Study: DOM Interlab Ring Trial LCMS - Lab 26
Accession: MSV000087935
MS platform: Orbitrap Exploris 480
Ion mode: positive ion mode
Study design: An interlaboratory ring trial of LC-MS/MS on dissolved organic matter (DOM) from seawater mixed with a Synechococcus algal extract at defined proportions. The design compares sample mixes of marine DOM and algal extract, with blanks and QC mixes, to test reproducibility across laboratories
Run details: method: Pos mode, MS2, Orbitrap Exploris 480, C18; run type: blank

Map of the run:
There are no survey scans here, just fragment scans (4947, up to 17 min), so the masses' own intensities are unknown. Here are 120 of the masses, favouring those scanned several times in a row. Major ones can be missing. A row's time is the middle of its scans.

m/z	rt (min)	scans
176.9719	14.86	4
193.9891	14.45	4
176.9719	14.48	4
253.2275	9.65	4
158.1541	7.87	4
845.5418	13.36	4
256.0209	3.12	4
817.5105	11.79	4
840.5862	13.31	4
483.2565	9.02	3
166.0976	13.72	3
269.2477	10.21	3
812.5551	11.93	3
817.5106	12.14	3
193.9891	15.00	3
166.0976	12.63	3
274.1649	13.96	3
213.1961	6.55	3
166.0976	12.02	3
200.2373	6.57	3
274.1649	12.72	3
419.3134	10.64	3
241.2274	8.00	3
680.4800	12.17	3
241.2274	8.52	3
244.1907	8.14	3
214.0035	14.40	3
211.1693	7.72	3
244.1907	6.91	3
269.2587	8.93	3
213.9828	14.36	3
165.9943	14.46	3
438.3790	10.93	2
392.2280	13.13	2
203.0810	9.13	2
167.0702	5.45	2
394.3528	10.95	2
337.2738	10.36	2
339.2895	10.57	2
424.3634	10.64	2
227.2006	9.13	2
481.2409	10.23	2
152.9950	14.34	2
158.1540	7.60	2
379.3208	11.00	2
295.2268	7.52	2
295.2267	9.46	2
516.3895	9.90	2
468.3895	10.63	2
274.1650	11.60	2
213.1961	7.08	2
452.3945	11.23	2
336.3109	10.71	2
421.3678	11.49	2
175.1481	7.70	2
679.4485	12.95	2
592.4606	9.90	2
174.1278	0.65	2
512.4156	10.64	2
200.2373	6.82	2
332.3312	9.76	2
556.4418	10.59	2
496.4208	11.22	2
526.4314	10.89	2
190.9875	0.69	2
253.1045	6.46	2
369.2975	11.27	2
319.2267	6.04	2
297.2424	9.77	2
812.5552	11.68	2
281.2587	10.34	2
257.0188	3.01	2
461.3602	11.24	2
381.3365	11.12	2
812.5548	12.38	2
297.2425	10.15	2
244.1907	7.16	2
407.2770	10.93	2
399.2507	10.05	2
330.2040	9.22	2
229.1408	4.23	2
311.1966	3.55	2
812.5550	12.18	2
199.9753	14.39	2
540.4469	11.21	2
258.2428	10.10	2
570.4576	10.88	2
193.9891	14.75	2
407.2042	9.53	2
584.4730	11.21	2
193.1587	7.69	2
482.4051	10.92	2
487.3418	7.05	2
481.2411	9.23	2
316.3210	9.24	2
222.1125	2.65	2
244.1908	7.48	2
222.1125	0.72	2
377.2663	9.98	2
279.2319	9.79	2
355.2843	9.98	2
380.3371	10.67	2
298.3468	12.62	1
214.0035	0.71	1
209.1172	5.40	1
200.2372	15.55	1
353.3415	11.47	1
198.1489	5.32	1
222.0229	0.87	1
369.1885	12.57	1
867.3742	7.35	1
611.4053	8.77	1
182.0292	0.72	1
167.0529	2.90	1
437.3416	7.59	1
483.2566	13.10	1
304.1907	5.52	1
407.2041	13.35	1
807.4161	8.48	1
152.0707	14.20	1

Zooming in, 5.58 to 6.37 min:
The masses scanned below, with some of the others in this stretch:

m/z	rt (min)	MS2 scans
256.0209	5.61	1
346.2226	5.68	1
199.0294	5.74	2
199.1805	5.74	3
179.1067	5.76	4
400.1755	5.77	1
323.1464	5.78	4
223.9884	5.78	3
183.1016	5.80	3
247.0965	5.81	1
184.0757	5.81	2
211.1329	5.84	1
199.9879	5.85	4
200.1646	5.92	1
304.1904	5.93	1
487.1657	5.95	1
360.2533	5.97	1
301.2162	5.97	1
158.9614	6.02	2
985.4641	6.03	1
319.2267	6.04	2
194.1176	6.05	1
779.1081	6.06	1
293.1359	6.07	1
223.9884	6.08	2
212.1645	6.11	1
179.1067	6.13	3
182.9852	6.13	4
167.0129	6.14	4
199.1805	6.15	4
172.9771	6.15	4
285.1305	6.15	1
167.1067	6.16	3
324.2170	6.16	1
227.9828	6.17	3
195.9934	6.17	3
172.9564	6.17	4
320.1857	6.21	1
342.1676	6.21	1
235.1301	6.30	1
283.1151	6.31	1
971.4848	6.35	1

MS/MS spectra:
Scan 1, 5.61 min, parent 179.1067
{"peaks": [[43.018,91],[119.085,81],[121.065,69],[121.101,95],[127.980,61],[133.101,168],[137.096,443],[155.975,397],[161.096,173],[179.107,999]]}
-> The ion is C11H15O2+. Confidence 1.00.
Peak assignments: 43.018: C2H3O+ | 119.085: C9H11+ | 121.065: C8H9O+ | 121.101: C9H13+ | 133.101: C10H13+ | 137.096: C9H13O+ | 161.096: C11H13O+ | 179.107: C11H15O2+ (precursor)

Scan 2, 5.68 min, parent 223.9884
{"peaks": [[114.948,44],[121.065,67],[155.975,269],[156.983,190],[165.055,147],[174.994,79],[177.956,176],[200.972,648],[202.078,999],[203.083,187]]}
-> Reads as metal adduct ion. Confidence 0.80.

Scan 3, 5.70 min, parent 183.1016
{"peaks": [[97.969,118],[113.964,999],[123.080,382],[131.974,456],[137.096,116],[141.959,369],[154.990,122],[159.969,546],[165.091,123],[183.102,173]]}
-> The ion is C10H15O3+. This scan alone may not settle the call. Some main peaks are unassigned, so the spectrum may be mixed.

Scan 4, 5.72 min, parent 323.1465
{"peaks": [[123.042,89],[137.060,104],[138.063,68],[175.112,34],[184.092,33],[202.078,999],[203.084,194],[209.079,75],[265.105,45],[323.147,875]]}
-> Best ion formula, uncertain: C15H24NaO6+. The call may need more than this one scan.

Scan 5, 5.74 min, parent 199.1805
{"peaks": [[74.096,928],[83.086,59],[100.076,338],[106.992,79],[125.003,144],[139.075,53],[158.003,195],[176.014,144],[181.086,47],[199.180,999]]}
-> Tentatively 3-cyclohexyl-1,1-diethylurea, CCN(CC)C(=O)NC1CCCCC1 or a related isomer (C11H22N2O, [M+H]+). Confidence 0.50. Likely class: Organic carbonic acids and derivatives.
Candidates for C11H22N2O [M+H]+, with the chance of each: 3-cyclohexyl-1,1-diethylurea, CCN(CC)C(=O)NC1CCCCC1, p=0.47 | none of these, p=0.53
Peak assignments: 74.096: C4H12N+ | 83.086: C6H11+ | 100.076: C5H10NO+ | 199.180: C11H23N2O+ (precursor)

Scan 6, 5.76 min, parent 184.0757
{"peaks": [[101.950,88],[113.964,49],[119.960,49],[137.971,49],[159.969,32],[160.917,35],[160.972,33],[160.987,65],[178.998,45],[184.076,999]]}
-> Reads as inorganic or metal-containing ion. Confidence 0.80.

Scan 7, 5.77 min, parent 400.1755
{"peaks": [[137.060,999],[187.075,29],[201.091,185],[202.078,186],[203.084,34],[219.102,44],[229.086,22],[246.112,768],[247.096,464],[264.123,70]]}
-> C22H26NO6+; most likely C22H25NO6 as [M+H]+. No structure assigned. Confidence 0.89.
Peak assignments: 137.060: C8H9O2+ | 201.091: C13H13O2+ | 219.102: C13H15O3+ | 246.112: C14H16NO3+ | 247.096: C14H15O4+ | 264.123: C14H18NO4+

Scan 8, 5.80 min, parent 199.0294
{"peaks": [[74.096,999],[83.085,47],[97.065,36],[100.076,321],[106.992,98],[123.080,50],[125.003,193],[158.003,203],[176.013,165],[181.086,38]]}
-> Unknown.

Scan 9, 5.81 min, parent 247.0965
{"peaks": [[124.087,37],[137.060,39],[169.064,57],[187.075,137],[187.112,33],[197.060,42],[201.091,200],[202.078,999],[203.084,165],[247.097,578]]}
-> Losses from the precursor: CH2O2 to 201.091, C2H4O2 to 187.075.

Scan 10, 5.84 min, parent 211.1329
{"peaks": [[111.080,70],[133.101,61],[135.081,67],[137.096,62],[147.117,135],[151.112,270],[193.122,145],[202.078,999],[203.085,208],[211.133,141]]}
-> C12H19O3+; most likely C12H18O3 as [M+H]+. No structure assigned. Some main peaks are unassigned, so the spectrum may be mixed.

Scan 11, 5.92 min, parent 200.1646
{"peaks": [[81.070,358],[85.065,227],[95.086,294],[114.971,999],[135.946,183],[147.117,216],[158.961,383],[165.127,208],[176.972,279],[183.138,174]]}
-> Best ion formula, uncertain: C11H22NO2+. The call may need more than this one scan.

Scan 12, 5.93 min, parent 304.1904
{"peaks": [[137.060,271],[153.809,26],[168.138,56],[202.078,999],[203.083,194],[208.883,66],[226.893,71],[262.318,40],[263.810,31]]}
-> Fragments with one fitting formula: 168.138 C10H18NO+, 137.060 C8H9O2+.

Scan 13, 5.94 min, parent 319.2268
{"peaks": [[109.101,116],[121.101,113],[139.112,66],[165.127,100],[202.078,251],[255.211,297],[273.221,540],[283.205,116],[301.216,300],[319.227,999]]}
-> The ion is C20H31O3+. Confidence 1.00.
Peak assignments: 109.101: C8H13+ | 121.101: C9H13+ | 139.112: C9H15O+ | 165.127: C11H17O+ | 255.211: C19H27+ | 273.221: C19H29O+ | 283.205: C20H27O+ | 301.216: C20H29O2+ | 319.227: C20H31O3+ (precursor)

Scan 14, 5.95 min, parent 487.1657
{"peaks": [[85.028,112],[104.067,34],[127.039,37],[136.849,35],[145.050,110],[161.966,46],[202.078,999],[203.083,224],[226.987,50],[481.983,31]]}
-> Tentative formulas, best first: C22H33O8P2+ 0.08. Fragments with one fitting formula: 145.050 C6H9O4+, 85.028 C4H5O2+.

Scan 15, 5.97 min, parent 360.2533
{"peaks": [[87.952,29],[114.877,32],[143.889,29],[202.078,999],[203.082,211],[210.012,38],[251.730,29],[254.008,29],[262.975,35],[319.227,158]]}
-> Best ion formula, uncertain: C22H34NO3+. Some main peaks are unassigned, so the spectrum may be mixed.

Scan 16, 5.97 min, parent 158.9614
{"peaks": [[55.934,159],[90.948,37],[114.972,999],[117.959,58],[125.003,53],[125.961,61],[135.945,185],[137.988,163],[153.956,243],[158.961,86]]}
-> Reads as salt cluster ion. Confidence 0.80.

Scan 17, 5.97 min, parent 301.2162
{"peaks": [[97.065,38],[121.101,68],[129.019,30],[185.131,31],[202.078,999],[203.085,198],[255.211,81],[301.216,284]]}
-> The ion is C20H29O2+. Another ion of the same compound would help confirm this. Some main peaks are unassigned, so the spectrum may be mixed.

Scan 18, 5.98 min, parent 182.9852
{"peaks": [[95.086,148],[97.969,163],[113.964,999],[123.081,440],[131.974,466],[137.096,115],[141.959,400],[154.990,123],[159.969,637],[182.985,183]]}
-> Probably not a sample metabolite as such: iron adduct ion, FeC5H7N2O2+. Confidence 0.93.

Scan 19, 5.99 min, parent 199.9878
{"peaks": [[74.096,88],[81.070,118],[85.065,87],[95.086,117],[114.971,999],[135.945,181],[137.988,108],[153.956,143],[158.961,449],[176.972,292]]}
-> Reads as inorganic or metal-containing ion. Confidence 0.80.

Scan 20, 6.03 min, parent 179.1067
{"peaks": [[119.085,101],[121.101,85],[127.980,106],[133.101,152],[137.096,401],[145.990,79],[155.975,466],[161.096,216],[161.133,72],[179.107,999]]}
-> The ion is C11H15O2+. Confidence 1.00.
Peak assignments: 119.085: C9H11+ | 121.101: C9H13+ | 133.101: C10H13+ | 137.096: C9H13O+ | 161.096: C11H13O+ | 179.107: C11H15O2+ (precursor)

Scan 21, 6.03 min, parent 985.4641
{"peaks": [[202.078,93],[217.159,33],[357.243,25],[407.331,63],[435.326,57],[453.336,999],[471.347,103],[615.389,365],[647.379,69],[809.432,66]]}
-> Tentatively CC1(C(=O)OC2OC(CO)C(O)C(O)C2O)CCC2(C)CCC3(C)C(=CC(=O)C4C5(C)CCC(OC6OC(C(=O)O)C(O)C(O)C6OC6OC(C(=O)O)C(O)C(O)C6O)C(C)(C)C5CCC43C)C2C1 or a related isomer (C48H72O21, [M+H]+). Confidence 0.52.
Candidates for C48H72O21 [M+H]+, with the chance of each: CC1(C(=O)OC2OC(CO)C(O)C(O)C2O)CCC2(C)CCC3(C)C(=CC(=O)C4C5(C)CCC(OC6OC(C(=O)O)C(O)C(O)C6OC6OC(C(=O)O)C(O)C(O)C6O)C(C)(C)C5CCC43C)C2C1, p=0.32 | CC1(C(=O)O)CCC2(C)CCC3(C)C(=CC(=O)C4C5(C)CCC(OC6OC(C(=O)O)C(O)C(O)C6OC6OC(C(=O)O)C(O)C(O)C6OC6OC(CO)C(O)C(O)C6O)C(C)(C)C5CCC43C)C2C1, p=0.06 | none of these, p=0.62
Peak assignments: 407.331: C29H43O+ | 435.326: C30H43O2+ | 453.336: C30H45O3+ | 471.347: C30H47O4+ | 615.389: C36H55O8+ | 647.379: C36H55O10+ | 809.432: C42H65O15+

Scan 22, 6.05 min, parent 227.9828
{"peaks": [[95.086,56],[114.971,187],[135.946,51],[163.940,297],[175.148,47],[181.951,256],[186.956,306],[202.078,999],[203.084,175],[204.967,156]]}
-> Reads as inorganic or metal-containing ion. Confidence 0.80.

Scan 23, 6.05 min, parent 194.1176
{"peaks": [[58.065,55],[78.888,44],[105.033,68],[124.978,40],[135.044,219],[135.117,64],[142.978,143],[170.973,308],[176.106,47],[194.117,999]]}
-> C11H16NO2+; most likely C11H15NO2 as [M+H]+. No structure assigned.

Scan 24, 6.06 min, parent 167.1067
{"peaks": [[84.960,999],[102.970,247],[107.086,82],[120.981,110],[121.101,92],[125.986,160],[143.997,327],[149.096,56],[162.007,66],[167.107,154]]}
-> Best ion formula, uncertain: C10H15O2+. Some main peaks are unassigned, so the spectrum may be mixed.

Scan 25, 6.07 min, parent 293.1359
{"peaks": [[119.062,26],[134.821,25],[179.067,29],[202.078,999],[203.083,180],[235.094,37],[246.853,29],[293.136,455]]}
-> The ion is C14H22NaO5+. Another ion of the same compound would help confirm this. Some main peaks are unassigned, so the spectrum may be mixed.

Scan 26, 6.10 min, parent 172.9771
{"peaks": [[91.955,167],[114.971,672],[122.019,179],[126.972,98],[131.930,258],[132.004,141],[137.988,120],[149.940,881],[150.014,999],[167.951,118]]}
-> Reads as inorganic or metal-containing ion. Confidence 0.80.

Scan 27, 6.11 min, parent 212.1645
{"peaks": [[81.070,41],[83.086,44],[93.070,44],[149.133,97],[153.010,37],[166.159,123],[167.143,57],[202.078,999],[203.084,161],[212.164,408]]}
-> Best ion formula, uncertain: C12H22NO2+. Some main peaks are unassigned, so the spectrum may be mixed.

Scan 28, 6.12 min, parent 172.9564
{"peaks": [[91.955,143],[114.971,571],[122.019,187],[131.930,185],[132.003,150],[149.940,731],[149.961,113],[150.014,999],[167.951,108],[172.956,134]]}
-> Reads as inorganic or metal-containing ion. Confidence 0.80.

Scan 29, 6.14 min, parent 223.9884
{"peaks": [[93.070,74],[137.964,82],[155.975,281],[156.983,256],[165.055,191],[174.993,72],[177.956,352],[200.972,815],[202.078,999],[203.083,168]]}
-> Reads as metal adduct ion. Confidence 0.80.

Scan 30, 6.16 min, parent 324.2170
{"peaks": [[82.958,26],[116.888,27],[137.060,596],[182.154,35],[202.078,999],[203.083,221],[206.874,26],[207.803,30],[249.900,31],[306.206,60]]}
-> Best ion formula, uncertain: C18H30NO4+. Some main peaks are unassigned, so the spectrum may be mixed.

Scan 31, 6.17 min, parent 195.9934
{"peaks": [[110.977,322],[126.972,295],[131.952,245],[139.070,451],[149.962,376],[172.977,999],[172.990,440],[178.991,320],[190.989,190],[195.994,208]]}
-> Reads as inorganic or metal-containing ion. This scan alone may not settle the call. Confidence 0.78.

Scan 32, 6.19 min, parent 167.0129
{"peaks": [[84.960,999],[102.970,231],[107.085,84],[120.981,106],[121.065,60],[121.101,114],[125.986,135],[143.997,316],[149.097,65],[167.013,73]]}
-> Reads as inorganic or metal-containing ion. Confidence 0.80.

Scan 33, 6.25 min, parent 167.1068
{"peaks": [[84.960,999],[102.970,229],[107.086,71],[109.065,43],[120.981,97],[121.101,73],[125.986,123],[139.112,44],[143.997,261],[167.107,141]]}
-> Best ion formula, uncertain: C10H15O2+. Some main peaks are unassigned, so the spectrum may be mixed.

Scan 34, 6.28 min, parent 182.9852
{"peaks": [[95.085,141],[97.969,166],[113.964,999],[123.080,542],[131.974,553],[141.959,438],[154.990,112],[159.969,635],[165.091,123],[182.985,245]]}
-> Losses from the precursor: CO to 154.990.

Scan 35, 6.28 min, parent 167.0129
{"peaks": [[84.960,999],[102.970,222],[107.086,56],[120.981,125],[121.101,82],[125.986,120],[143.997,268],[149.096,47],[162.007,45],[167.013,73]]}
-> Reads as inorganic or metal-containing ion. Confidence 0.80.

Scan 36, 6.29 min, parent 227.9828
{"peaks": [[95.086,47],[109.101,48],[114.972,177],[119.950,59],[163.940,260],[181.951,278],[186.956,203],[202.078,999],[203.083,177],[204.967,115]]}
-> Reads as inorganic or metal-containing ion. Confidence 0.80.

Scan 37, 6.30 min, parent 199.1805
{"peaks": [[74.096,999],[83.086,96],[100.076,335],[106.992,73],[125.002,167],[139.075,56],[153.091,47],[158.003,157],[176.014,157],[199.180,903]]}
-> Tentatively 3-cyclohexyl-1,1-diethylurea, CCN(CC)C(=O)NC1CCCCC1 or a related isomer (C11H22N2O, [M+H]+). Confidence 0.50. Likely class: Organic carbonic acids and derivatives.
Candidates for C11H22N2O [M+H]+, with the chance of each: 3-cyclohexyl-1,1-diethylurea, CCN(CC)C(=O)NC1CCCCC1, p=0.47 | none of these, p=0.53
Peak assignments: 74.096: C4H12N+ | 83.086: C6H11+ | 100.076: C5H10NO+ | 199.180: C11H23N2O+ (precursor)

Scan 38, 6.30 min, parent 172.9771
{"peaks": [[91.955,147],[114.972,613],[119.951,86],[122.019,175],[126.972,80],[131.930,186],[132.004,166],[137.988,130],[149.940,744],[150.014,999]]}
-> Reads as inorganic or metal-containing ion. Confidence 0.80.

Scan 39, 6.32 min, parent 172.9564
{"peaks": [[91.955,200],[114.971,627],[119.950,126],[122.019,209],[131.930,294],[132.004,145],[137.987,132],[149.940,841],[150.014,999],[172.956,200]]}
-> Reads as inorganic or metal-containing ion. Confidence 0.80.

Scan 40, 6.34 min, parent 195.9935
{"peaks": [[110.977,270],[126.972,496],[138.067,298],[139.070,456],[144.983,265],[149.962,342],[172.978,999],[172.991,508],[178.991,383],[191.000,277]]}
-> Reads as inorganic or metal-containing ion. Confidence 0.80.

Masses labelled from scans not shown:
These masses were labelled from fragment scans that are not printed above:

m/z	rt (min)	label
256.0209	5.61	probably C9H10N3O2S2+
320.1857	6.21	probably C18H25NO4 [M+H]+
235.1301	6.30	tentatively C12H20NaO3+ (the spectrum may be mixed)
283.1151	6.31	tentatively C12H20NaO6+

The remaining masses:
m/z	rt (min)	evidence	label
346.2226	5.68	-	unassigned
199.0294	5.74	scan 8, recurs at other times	unassigned (perhaps background, or a peak's tail)
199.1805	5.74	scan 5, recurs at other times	tentatively 3-cyclohexyl-1,1-diethylurea or an isomer, C11H22N2O [M+H]+ (perhaps background, or a peak's tail)
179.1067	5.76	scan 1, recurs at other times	C11H15O2+ (perhaps background, or a peak's tail)
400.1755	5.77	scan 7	probably C22H25NO6 [M+H]+
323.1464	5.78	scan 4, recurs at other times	tentatively C15H24NaO6+ (perhaps background, or a peak's tail)
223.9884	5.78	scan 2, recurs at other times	probably a metal adduct ion (perhaps background, or a peak's tail)
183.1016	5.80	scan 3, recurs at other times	probably C10H15O3+ (the spectrum may be mixed) (perhaps background, or a peak's tail)
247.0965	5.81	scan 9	unassigned
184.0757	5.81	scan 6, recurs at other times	probably an inorganic or metal-containing ion (perhaps background, or a peak's tail)
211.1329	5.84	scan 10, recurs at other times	probably C12H18O3 [M+H]+ (the spectrum may be mixed) (perhaps background, or a peak's tail)
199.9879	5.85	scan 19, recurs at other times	probably an inorganic or metal-containing ion (perhaps background, or a peak's tail)
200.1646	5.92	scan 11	tentatively C11H22NO2+
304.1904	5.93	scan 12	unassigned
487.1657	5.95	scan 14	unassigned
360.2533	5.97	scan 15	tentatively C22H34NO3+ (the spectrum may be mixed)
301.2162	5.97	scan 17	probably C20H29O2+ (the spectrum may be mixed)
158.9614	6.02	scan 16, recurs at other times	probably a salt cluster ion (perhaps background, or a peak's tail)
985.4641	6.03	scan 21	tentatively CC1(C(=O)OC2OC(CO)C(O)C(O)C2O)CCC2(C)CCC3(C)C(=CC(=O)C4C5(C)CCC(OC6OC(C(=O)O)C(O)C(O)C6OC6OC(C(=O)O)C(O)C(O)C6O)C(C)(C)C5CCC43C)C2C1 or an isomer, C48H72O21 [M+H]+
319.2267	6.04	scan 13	C20H31O3+
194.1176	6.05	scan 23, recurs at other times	probably C11H15NO2 [M+H]+ (perhaps background, or a peak's tail)
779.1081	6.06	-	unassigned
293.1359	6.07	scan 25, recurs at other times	probably C14H22NaO5+ (the spectrum may be mixed) (perhaps background, or a peak's tail)
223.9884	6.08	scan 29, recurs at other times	probably a metal adduct ion (perhaps background, or a peak's tail)
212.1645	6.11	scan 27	tentatively C12H22NO2+ (the spectrum may be mixed)
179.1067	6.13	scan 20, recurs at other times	C11H15O2+ (perhaps background, or a peak's tail)
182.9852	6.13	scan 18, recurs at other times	probably an iron adduct ion (perhaps background, or a peak's tail)
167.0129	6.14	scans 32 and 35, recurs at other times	probably an inorganic or metal-containing ion (perhaps background, or a peak's tail)
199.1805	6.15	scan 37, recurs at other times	tentatively 3-cyclohexyl-1,1-diethylurea or an isomer, C11H22N2O [M+H]+ (perhaps background, or a peak's tail)
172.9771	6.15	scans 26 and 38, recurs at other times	probably an inorganic or metal-containing ion (perhaps background, or a peak's tail)
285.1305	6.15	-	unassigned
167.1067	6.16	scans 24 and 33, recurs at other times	tentatively C10H15O2+ (the spectrum may be mixed) (perhaps background, or a peak's tail)
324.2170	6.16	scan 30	tentatively C18H30NO4+ (the spectrum may be mixed)
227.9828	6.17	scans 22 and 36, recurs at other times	probably an inorganic or metal-containing ion (perhaps background, or a peak's tail)
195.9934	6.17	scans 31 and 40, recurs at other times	probably an inorganic or metal-containing ion (perhaps background, or a peak's tail)
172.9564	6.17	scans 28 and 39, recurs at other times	probably an inorganic or metal-containing ion (perhaps background, or a peak's tail)
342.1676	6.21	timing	probably [M+Na]+ of the molecule that gives 320.1857 (C18H25NO4)
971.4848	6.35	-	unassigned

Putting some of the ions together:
- At 6.21 min, 2 masses probably come from one molecule, C18H25NO4: 320.1857 [M+H]+ and 342.1676 [M+Na]+.